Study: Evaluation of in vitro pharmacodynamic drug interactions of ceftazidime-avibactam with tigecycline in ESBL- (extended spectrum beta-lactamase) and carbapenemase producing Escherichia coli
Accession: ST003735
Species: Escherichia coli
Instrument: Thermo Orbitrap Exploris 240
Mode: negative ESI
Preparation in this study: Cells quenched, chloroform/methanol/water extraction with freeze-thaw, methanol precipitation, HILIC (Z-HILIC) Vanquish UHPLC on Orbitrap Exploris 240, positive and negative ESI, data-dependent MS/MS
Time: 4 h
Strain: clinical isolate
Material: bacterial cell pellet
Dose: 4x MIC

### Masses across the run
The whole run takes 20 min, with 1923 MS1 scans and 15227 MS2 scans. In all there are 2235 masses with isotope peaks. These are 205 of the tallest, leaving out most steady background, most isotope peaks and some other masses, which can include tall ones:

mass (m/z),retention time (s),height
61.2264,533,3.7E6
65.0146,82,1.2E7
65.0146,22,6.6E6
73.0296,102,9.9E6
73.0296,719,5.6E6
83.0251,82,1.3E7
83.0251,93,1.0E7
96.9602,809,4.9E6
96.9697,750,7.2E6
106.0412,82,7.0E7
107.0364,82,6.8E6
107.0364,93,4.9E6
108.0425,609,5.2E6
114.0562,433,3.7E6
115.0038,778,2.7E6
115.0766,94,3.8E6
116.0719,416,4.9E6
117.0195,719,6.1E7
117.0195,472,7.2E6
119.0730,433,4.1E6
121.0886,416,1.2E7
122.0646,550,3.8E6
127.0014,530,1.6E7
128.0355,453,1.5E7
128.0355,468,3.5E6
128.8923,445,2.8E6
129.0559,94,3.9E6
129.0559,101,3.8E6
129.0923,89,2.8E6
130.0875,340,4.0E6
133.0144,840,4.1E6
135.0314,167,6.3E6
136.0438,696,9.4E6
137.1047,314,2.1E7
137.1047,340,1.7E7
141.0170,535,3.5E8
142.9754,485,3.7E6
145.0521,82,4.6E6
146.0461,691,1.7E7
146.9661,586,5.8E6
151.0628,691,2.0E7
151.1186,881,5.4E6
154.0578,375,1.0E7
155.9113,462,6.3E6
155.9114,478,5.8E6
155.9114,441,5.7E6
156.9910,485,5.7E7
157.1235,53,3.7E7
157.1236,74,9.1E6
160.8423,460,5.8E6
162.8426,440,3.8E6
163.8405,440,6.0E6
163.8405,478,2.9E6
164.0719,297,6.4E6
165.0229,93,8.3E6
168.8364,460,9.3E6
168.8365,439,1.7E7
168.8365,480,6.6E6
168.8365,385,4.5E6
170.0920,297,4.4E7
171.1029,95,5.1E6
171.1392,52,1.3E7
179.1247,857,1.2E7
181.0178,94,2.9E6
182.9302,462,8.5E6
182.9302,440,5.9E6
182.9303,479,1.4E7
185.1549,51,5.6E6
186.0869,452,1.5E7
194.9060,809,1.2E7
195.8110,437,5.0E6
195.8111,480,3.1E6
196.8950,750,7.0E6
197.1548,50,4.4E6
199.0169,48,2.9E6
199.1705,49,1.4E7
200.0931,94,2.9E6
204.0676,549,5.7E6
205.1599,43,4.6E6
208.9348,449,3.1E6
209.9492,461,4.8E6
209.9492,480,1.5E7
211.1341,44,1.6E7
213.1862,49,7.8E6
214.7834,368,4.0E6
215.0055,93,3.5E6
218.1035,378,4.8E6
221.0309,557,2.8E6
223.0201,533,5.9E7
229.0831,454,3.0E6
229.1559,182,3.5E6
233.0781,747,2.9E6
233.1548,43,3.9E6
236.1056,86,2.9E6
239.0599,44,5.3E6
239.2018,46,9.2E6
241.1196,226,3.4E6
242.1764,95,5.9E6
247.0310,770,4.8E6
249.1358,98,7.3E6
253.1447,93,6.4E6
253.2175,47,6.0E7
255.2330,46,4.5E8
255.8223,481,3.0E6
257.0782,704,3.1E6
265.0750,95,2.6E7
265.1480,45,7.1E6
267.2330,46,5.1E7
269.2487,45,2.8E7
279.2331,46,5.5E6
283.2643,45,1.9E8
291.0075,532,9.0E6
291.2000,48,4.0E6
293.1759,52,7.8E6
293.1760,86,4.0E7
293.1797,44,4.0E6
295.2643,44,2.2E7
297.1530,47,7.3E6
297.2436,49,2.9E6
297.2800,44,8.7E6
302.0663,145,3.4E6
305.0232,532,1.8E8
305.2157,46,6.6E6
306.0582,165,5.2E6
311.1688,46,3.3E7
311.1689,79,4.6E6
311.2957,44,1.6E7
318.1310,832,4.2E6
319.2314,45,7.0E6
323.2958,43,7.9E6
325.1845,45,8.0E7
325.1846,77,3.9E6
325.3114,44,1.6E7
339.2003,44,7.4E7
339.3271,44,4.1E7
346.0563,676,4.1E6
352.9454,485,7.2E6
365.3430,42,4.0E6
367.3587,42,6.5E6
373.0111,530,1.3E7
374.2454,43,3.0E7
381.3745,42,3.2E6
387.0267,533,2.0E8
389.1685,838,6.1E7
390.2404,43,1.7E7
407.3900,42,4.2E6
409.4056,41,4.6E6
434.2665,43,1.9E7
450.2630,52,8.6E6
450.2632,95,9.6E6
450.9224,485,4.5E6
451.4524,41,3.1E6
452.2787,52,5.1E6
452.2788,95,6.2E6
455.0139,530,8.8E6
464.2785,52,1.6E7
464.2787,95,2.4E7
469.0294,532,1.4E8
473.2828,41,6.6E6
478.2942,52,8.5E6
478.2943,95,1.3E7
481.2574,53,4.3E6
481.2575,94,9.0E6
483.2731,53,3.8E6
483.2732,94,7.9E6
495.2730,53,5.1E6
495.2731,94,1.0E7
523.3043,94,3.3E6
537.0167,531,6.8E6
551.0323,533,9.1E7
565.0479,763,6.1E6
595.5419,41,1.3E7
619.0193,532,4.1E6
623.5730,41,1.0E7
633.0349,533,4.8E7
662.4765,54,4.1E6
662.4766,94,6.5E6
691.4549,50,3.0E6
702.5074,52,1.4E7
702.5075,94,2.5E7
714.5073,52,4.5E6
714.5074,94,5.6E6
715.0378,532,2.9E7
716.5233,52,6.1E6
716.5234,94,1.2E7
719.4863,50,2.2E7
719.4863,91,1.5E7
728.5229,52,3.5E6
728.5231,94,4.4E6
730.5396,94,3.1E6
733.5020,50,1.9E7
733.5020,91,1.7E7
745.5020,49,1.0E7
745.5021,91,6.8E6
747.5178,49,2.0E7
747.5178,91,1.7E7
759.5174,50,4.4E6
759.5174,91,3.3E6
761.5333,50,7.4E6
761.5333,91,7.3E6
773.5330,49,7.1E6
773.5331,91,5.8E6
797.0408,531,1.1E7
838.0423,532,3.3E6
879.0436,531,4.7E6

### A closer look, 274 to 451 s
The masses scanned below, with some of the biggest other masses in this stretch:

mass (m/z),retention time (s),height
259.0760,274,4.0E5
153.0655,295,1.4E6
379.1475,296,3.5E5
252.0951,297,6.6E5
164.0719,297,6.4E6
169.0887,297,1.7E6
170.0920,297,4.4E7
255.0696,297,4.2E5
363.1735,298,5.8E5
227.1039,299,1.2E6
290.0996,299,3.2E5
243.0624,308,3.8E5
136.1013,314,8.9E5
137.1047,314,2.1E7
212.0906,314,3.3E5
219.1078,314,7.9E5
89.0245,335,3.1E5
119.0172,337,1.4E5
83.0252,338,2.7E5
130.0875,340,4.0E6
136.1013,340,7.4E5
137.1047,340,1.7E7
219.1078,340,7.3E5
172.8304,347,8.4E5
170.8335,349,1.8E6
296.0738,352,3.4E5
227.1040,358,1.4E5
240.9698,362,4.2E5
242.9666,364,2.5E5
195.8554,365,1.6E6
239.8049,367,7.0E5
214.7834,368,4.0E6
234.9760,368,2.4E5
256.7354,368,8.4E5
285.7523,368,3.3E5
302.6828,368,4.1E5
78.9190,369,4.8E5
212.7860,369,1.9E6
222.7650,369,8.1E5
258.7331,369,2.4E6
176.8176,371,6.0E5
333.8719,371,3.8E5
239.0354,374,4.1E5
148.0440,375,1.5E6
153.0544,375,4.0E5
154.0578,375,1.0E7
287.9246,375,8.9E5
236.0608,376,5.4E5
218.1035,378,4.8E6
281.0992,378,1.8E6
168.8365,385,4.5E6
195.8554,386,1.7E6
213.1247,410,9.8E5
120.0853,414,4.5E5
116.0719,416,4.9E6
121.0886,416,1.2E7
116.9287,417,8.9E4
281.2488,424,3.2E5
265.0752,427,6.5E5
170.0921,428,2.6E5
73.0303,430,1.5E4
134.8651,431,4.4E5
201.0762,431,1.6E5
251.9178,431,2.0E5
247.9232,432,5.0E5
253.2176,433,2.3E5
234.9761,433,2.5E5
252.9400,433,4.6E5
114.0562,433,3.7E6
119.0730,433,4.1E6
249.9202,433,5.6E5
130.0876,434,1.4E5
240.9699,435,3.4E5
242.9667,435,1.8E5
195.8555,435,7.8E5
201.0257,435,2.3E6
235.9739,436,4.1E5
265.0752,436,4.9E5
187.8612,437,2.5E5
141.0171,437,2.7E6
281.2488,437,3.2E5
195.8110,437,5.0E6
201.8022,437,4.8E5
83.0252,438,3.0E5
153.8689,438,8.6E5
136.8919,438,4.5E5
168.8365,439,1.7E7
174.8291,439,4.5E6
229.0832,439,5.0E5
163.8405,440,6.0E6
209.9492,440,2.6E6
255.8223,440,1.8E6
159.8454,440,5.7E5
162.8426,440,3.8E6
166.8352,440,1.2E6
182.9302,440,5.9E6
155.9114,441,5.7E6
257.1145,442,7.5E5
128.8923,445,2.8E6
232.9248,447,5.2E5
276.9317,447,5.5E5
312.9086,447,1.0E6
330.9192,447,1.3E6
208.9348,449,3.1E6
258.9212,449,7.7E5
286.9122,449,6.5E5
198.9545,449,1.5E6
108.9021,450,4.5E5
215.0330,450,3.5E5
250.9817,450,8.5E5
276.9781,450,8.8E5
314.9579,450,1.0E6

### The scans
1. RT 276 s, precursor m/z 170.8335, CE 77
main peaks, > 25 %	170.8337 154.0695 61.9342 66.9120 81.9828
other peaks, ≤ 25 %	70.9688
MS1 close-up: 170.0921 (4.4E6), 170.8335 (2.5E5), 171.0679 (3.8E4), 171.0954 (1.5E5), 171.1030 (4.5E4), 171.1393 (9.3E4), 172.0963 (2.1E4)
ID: Reads as inorganic or metal-containing ion. The spectrum may be mixed.

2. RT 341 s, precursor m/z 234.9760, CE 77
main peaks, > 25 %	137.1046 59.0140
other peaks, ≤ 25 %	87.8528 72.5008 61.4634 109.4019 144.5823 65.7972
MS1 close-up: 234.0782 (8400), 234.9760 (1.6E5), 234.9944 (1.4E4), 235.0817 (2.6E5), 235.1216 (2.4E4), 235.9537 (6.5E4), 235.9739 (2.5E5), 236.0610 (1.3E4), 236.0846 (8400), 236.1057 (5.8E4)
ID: Reads as inorganic or metal-containing ion. A better scan would help confirm this. The spectrum may be mixed.

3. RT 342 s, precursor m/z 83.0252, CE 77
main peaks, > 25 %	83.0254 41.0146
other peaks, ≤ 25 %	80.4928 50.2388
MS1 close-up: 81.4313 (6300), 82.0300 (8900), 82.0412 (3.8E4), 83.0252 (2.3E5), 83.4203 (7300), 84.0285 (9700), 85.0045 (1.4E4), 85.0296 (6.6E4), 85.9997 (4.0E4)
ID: Ion formula C3H3N2O-; adduct and structure open. A better scan would help confirm this.

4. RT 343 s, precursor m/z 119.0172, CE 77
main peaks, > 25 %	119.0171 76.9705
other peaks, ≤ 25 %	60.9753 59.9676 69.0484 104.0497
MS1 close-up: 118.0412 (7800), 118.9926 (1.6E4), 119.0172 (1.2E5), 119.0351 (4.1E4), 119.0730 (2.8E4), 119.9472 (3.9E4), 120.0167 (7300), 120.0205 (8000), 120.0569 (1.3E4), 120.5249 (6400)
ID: Best ion formula, uncertain: C4H7O2S-. Class: Sulfonyls.
Peak assignments:
- m/z 60.9753 CHOS-
- m/z 76.9705 CHO2S-
- m/z 119.0171 C4H7O2S- precursor

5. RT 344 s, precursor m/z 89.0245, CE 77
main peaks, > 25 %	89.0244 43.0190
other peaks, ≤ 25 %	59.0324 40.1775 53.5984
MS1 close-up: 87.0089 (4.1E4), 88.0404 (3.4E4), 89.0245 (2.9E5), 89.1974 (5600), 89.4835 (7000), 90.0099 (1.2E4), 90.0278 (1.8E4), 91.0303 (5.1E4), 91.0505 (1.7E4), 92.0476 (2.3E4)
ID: Ion formula C3H5O3-; adduct and structure open. A better scan would help confirm this.
Peak assignments:
- m/z 43.0190 C2H3O-
- m/z 89.0244 C3H5O3- precursor

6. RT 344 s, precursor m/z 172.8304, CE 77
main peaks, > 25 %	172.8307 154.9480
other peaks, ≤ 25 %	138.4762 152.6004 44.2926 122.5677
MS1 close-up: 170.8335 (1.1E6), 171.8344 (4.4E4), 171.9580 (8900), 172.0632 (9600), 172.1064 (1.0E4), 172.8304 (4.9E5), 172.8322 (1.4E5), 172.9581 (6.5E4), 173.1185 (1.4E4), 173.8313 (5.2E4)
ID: Reads as inorganic or metal-containing ion. A better scan would help confirm this.

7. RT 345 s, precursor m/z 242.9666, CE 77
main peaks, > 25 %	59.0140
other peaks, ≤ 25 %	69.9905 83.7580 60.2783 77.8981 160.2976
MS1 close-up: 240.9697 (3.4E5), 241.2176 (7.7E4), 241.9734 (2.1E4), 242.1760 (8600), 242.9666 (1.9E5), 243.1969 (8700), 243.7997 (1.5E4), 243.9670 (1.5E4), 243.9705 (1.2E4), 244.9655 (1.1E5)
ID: Ion C9H8BrO3-, likely [M-H]- of C9H9BrO3; structure open.
Ranked candidates for C9H9BrO3 [M-H]-:
- (3-bromo-4-hydroxyphenyl)methyl acetate, CC(=O)OCc1ccc(O)c(Br)c1: 7%
- (5-bromo-2-hydroxyphenyl)methyl acetate, CC(=O)OCc1cc(Br)ccc1O (in silico): 4%
- something else: 89%
Peak assignments:
- m/z 59.0140 C2H3O2-

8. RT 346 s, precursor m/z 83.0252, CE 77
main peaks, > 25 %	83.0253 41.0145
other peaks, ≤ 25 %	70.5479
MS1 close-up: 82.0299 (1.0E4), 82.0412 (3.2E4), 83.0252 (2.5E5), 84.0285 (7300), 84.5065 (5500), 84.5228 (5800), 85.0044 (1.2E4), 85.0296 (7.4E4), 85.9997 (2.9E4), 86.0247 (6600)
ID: Ion C3H3N2O-, likely [M-H]- of C3H4N2O; structure open. A better scan would help confirm this.
Ranked candidates for C3H4N2O [M-H]-:
- N-cyanoacetamide, CC(=O)NC#N: 38%
- something else: 62%

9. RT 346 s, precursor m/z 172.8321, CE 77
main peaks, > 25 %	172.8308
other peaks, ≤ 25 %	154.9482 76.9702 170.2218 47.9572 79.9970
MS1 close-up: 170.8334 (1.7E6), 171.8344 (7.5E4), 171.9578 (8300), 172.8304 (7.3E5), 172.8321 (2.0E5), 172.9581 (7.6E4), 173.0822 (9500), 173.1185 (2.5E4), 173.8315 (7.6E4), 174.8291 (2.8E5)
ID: Reads as inorganic or metal-containing ion.

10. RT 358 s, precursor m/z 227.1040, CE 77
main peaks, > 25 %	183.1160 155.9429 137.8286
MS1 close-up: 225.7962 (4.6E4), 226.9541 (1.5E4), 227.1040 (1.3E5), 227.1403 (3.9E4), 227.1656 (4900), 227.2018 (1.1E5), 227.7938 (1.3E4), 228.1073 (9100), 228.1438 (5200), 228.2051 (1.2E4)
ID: Best ion formula, uncertain: C10H15N2O4-. A better scan would help confirm this. The spectrum may be mixed.

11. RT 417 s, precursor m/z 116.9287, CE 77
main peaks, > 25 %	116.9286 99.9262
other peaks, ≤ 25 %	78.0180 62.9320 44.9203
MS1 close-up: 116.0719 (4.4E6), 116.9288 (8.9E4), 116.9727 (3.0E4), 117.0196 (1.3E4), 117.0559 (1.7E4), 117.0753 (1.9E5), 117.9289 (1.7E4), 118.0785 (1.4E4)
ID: Reads as inorganic or metal-containing ion. The spectrum may be mixed.

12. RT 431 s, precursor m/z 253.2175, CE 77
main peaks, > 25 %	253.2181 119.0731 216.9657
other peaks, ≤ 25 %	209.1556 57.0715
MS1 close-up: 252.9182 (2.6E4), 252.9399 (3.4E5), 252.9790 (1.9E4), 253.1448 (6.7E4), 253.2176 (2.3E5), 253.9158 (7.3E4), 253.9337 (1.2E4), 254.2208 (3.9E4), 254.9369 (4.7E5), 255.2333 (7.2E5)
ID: Best ion formula, uncertain: C16H29O2-. The spectrum may be mixed.

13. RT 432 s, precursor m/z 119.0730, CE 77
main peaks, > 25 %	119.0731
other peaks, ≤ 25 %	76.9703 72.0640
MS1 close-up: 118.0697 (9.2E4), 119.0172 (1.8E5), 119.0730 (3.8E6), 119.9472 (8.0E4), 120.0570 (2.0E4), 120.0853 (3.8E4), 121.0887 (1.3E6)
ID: Reads as inorganic or metal-containing ion. A better scan would help confirm this.

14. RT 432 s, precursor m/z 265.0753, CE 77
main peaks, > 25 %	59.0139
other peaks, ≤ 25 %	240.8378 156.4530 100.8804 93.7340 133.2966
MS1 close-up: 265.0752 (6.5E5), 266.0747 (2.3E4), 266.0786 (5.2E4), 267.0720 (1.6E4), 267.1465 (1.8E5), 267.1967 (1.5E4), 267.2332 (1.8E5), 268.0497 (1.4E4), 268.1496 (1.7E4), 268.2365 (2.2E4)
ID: Best ion formula, uncertain: C10H17O6S-.
Peak assignments:
- m/z 59.0139 C2H3O2-

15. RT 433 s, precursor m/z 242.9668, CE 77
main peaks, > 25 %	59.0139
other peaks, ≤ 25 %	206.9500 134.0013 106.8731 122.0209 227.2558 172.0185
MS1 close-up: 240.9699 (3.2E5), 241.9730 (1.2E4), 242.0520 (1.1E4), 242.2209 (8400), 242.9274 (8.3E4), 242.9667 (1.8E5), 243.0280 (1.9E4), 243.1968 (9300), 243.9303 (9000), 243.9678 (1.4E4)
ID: Best ion formula, uncertain: C9H8BrO3-. A better scan would help confirm this.
Ranked candidates for C9H9BrO3 [M-H]-:
- (3-bromo-4-hydroxyphenyl)methyl acetate, CC(=O)OCc1ccc(O)c(Br)c1: 17%
- something else: 83%
Peak assignments:
- m/z 59.0139 C2H3O2-

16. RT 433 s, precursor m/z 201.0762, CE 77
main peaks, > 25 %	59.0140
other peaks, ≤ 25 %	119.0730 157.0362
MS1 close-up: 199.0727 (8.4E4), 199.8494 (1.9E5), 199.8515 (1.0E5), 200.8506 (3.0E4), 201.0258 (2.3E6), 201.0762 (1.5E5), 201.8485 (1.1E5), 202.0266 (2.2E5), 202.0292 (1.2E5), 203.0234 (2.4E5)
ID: Best ion formula, uncertain: C9H13O5-. The spectrum may be mixed.
Peak assignments:
- m/z 59.0140 C2H3O2-

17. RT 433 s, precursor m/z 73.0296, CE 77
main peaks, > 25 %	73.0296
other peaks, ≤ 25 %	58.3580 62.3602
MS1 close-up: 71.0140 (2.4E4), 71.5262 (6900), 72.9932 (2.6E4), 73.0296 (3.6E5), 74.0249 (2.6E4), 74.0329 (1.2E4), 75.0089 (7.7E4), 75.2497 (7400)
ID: Best ion formula, uncertain: C3H5O2-. A better scan would help confirm this.

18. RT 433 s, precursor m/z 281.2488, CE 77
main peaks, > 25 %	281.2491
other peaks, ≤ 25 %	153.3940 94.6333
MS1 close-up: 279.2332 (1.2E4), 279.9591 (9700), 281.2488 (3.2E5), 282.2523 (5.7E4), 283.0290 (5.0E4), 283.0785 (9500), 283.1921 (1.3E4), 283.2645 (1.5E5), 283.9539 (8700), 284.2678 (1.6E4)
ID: Ion formula C18H33O2-; adduct and structure open. A better scan would help confirm this.

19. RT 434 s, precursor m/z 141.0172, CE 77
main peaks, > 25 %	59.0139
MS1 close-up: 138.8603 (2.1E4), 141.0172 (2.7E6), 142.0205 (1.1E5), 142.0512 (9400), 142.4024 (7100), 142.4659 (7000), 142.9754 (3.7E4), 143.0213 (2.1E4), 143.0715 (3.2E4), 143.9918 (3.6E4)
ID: Best ion formula, uncertain: C4H6NaO4-. Another ion of the same compound would help confirm this.
Peak assignments:
- m/z 59.0139 C2H3O2-

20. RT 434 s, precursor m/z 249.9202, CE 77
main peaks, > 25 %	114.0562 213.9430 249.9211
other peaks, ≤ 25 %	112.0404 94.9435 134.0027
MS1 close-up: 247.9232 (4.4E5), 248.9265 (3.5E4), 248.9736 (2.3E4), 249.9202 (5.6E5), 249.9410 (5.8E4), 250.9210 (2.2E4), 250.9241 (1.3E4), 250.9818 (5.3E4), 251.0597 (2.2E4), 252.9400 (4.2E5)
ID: Neutral losses: HCl to 213.9430. Formula: undetermined. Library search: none.

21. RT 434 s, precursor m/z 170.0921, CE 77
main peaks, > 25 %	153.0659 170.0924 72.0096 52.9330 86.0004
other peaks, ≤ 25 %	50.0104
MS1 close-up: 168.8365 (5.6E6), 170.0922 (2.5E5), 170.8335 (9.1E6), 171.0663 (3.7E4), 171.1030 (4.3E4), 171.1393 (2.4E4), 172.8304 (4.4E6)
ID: Neutral losses: NH3 to 153.0659. Formula: undetermined. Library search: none.

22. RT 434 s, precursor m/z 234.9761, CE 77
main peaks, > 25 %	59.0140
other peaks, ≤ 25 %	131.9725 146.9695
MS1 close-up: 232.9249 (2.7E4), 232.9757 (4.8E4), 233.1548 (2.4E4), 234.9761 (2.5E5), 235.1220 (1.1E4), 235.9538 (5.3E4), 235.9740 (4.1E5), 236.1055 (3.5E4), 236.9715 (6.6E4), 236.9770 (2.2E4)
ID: Reads as inorganic or metal-containing ion. A better scan would help confirm this.

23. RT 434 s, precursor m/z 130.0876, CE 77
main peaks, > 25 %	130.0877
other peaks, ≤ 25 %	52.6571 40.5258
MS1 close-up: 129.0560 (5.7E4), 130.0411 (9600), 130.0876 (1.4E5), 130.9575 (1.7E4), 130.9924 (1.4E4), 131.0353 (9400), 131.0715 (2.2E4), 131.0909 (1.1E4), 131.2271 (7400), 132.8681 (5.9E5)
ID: Best ion formula, uncertain: C6H12NO2-. A better scan would help confirm this.

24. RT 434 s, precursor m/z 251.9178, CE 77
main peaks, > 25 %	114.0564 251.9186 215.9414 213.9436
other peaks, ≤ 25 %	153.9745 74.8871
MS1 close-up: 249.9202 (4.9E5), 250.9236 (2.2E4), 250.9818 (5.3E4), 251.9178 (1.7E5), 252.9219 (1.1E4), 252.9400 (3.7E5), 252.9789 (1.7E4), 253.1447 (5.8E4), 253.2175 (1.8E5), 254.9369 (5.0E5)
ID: Reads as inorganic or metal-containing ion.

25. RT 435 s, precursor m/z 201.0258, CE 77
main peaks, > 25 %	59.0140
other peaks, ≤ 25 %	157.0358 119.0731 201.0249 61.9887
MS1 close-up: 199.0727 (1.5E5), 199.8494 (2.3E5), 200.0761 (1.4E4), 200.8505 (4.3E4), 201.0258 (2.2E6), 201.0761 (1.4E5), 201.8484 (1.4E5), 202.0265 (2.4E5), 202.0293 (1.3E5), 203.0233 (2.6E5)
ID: Tentative formulas, best first: C5H13O4S2-, score 0.13. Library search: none.

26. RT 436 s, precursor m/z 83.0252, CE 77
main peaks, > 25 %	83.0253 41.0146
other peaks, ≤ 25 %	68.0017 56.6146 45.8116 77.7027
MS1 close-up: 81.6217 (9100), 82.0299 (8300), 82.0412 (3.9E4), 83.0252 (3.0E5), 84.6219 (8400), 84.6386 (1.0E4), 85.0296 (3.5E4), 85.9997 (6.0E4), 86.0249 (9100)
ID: Ion C3H3N2O-, likely [M-H]- of C3H4N2O; structure open.
Ranked candidates for C3H4N2O [M-H]-:
- N-cyanoacetamide, CC(=O)NC#N: 43%
- something else: 57%
Peak assignments:
- m/z 68.0017 C2N2O-•
- m/z 83.0253 C3H3N2O- precursor

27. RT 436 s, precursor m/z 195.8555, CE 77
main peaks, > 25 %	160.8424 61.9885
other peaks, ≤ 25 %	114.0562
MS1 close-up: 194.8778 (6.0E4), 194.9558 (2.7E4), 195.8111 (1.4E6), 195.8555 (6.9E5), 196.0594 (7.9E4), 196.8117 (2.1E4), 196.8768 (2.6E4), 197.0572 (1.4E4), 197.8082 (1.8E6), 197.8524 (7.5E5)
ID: Reads as inorganic or metal-containing ion. The spectrum may be mixed.

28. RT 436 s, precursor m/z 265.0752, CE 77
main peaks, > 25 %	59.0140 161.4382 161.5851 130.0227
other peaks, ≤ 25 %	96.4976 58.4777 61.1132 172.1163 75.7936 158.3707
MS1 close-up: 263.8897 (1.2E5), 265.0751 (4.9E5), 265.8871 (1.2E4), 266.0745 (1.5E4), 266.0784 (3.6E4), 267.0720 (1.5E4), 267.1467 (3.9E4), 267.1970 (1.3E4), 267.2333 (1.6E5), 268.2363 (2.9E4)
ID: Best ion formula, uncertain: C10H17O6S-. Much of the strong signal is not assigned to this ion.

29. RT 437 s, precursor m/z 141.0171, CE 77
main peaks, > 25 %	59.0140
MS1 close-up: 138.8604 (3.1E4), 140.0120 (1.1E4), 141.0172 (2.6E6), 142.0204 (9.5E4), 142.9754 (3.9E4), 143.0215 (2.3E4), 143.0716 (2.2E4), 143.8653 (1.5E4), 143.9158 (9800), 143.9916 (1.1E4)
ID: Likely salt cluster ion: C4H6O4Na-. A better scan would help confirm this.

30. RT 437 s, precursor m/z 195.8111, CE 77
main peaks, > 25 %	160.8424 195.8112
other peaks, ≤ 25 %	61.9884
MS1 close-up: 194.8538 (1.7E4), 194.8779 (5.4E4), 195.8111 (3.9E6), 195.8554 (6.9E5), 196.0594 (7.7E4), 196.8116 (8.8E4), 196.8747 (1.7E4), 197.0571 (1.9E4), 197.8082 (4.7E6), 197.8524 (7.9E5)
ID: Reads as inorganic or metal-containing ion. A better scan would help confirm this.

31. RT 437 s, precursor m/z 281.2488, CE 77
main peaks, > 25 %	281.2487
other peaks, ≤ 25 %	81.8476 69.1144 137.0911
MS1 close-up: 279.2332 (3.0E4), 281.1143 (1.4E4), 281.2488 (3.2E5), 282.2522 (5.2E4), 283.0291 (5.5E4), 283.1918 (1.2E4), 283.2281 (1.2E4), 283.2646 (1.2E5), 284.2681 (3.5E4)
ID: Best ion formula, uncertain: C18H33O2-. A better scan would help confirm this.

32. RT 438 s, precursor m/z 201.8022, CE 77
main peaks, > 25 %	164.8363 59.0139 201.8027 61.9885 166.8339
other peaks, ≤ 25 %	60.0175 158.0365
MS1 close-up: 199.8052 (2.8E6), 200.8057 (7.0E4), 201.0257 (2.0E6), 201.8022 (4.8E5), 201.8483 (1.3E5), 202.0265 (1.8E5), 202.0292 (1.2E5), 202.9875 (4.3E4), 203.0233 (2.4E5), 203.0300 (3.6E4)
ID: Reads as inorganic or metal-containing ion. A better scan would help confirm this.

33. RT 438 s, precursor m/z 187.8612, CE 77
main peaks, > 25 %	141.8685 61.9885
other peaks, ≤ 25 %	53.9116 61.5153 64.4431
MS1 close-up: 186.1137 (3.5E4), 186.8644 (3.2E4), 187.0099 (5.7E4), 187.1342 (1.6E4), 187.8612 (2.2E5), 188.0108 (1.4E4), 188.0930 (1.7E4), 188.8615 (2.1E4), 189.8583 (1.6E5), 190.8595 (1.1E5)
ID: Reads as inorganic or metal-containing ion. A better scan would help confirm this.

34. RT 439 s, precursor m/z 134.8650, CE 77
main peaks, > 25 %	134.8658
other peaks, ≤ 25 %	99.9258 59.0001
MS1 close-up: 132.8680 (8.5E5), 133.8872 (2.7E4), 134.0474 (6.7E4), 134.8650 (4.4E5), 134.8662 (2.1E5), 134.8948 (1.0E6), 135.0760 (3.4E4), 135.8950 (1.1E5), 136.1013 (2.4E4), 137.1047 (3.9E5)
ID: Reads as inorganic or metal-containing ion. A better scan would help confirm this. The spectrum may be mixed.

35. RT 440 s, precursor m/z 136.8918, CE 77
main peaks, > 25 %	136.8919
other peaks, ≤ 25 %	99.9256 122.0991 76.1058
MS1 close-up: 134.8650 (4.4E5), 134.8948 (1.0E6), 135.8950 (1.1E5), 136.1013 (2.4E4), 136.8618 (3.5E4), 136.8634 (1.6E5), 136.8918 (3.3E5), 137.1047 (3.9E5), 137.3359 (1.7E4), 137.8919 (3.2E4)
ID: Reads as inorganic or metal-containing ion. A better scan would help confirm this. The spectrum may be mixed.

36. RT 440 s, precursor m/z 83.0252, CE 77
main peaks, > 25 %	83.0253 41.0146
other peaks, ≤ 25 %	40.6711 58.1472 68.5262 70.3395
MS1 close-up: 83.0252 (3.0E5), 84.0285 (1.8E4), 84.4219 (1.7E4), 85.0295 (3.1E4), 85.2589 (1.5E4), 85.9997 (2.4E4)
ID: Ion C3H3N2O-, likely [M-H]- of C3H4N2O; structure open. A better scan would help confirm this.
Ranked candidates for C3H4N2O [M-H]-:
- 1,3-Dihydroimidazol-2-one, O=c1[nH]cc[nH]1: 26%
- Cyanoacetamide, N#CCC(N)=O: 4%
- something else: 70%

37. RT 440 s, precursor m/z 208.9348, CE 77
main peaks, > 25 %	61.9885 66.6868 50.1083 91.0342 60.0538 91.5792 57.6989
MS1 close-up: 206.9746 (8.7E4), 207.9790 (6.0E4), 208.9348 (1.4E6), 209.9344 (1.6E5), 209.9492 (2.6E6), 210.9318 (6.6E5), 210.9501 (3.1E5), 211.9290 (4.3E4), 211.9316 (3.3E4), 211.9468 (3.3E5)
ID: Reads as inorganic or metal-containing ion. A better scan would help confirm this.

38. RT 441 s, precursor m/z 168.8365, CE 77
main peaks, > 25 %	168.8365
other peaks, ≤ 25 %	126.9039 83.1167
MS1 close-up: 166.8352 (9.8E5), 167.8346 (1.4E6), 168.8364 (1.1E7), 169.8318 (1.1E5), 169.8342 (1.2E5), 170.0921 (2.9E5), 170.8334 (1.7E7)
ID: Reads as inorganic or metal-containing ion. A better scan would help confirm this.

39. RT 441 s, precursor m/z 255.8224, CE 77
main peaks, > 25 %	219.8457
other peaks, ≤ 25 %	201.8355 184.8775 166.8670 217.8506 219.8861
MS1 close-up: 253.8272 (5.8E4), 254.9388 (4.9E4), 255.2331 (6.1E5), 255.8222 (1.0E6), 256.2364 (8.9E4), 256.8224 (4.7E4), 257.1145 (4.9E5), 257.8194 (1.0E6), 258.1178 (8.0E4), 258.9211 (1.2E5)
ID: Reads as inorganic or metal-containing ion.

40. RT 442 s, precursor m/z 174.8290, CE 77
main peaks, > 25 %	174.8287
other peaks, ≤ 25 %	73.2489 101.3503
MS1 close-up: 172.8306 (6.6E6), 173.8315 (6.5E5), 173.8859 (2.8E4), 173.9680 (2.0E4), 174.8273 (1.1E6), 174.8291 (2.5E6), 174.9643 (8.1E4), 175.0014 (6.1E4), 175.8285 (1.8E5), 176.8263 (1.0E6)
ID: Reads as inorganic or metal-containing ion. A better scan would help confirm this.

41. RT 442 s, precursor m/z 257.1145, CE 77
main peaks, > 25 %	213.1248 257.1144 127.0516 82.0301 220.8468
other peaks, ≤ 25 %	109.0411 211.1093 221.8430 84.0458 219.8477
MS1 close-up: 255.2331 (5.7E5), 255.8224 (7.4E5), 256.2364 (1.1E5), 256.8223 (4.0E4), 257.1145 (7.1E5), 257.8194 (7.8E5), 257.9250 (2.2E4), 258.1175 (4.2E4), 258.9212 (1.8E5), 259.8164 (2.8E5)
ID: Ion formula C11H17N2O5-; adduct and structure open.
Peak assignments:
- m/z 82.0301 C4H4NO-
- m/z 84.0458 C4H6NO-
- m/z 109.0411 C5H5N2O-
- m/z 127.0516 C5H7N2O2-
- m/z 211.1093 C10H15N2O3-
- m/z 213.1248 C10H17N2O3-
- m/z 257.1144 C11H17N2O5- precursor

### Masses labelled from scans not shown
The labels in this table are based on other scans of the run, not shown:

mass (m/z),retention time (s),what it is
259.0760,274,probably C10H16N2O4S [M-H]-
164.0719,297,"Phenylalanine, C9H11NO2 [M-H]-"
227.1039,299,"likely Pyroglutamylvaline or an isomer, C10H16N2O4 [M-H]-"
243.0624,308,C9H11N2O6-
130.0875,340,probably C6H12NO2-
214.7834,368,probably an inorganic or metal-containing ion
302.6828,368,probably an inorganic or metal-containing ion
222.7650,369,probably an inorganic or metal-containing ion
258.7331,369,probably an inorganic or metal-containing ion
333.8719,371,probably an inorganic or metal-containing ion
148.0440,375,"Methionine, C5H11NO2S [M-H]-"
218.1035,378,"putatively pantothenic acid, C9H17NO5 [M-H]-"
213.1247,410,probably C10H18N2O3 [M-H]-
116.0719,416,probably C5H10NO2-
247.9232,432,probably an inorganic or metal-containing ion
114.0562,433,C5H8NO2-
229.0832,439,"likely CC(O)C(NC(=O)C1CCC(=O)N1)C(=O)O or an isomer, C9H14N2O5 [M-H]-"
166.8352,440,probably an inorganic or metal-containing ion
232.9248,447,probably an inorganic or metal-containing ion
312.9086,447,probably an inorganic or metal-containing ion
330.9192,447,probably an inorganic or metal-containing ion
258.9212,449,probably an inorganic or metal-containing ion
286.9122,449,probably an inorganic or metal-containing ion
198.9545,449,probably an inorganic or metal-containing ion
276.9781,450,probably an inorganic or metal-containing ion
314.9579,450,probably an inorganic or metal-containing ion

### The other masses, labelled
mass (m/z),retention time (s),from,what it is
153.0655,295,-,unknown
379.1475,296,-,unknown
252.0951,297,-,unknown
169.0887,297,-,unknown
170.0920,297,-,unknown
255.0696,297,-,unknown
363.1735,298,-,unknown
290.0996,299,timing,probably [M+NO3]- of the molecule that gives 227.1039 (likely Pyroglutamylvaline or an isomer)
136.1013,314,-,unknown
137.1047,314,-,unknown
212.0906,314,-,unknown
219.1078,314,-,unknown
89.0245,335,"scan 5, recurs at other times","probably C3H5O3- (perhaps background, or a peak's tail)"
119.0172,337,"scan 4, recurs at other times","tentatively C4H7O2S- (perhaps background, or a peak's tail)"
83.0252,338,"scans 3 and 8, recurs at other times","probably C3H4N2O [M-H]- (perhaps background, or a peak's tail)"
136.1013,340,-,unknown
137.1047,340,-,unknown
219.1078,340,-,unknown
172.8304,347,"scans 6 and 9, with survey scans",probably an isotope peak of 170.8335
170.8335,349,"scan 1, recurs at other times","probably an inorganic or metal-containing ion (perhaps background, or a peak's tail)"
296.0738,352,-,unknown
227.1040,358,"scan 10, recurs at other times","tentatively C10H15N2O4- (the spectrum may be mixed) (perhaps background, or a peak's tail)"
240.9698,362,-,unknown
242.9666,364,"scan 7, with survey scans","probably an isotope peak of 240.9698, and not the ion that its scan alone suggests"
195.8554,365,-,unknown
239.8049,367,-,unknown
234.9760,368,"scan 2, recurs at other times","probably an inorganic or metal-containing ion (perhaps background, or a peak's tail)"
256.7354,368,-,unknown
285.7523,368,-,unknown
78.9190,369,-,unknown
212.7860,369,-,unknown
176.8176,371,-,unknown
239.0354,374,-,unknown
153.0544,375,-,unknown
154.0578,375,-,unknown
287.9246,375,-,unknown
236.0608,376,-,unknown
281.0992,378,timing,probably [M+NO3]- of the molecule that gives 218.1035 (putatively pantothenic acid)
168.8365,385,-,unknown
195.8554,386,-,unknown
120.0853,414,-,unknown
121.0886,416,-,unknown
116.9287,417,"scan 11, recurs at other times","probably an inorganic or metal-containing ion (perhaps background, or a peak's tail)"
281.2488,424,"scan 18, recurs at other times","probably C18H33O2- (perhaps background, or a peak's tail)"
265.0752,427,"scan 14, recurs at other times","tentatively C10H17O6S- (perhaps background, or a peak's tail)"
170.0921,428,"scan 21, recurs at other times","unknown (perhaps background, or a peak's tail)"
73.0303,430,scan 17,tentatively C3H5O2-
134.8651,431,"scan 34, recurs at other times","probably an inorganic or metal-containing ion (perhaps background, or a peak's tail)"
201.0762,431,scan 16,tentatively C9H13O5- (the spectrum may be mixed)
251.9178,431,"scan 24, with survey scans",probably an isotope peak of 249.9202
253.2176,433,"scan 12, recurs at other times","tentatively C16H29O2- (the spectrum may be mixed) (perhaps background, or a peak's tail)"
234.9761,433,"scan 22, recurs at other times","probably an inorganic or metal-containing ion (perhaps background, or a peak's tail)"
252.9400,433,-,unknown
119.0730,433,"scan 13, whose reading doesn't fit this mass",unknown
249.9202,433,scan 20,unknown
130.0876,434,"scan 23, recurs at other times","tentatively C6H12NO2- (perhaps background, or a peak's tail)"
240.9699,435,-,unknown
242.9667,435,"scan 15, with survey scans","probably an isotope peak of 240.9699, and not the ion that its scan alone suggests"
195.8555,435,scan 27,probably an inorganic or metal-containing ion
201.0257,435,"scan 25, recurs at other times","unknown (perhaps background, or a peak's tail)"
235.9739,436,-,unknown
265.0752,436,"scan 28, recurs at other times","tentatively C10H17O6S- (the spectrum may be mixed) (perhaps background, or a peak's tail)"
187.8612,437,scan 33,probably an inorganic or metal-containing ion
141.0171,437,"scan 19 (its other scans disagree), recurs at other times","tentatively C4H6NaO4- (perhaps background, or a peak's tail)"
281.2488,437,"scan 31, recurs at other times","tentatively C18H33O2- (perhaps background, or a peak's tail)"
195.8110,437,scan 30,probably an inorganic or metal-containing ion
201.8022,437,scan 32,probably an inorganic or metal-containing ion
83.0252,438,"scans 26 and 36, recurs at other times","probably C3H4N2O [M-H]- (perhaps background, or a peak's tail)"
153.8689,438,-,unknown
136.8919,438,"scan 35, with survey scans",probably an isotope peak of 134.8948
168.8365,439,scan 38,probably an inorganic or metal-containing ion
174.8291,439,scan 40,probably an inorganic or metal-containing ion
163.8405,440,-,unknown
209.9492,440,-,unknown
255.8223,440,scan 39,probably an inorganic or metal-containing ion
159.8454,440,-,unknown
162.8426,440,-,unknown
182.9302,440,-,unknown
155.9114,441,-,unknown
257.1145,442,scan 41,C11H17N2O5-
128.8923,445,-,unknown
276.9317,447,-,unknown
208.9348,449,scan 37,probably an inorganic or metal-containing ion
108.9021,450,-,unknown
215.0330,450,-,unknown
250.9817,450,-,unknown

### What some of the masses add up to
- At 299 s, 2 masses probably come from one molecule, likely Pyroglutamylvaline or an isomer (C10H16N2O4): 227.1039 [M-H]- and 290.0996 [M+NO3]-.
- At 378 s, 2 masses probably come from one molecule, putatively pantothenic acid (C9H17NO5): 218.1035 [M-H]- and 281.0992 [M+NO3]-.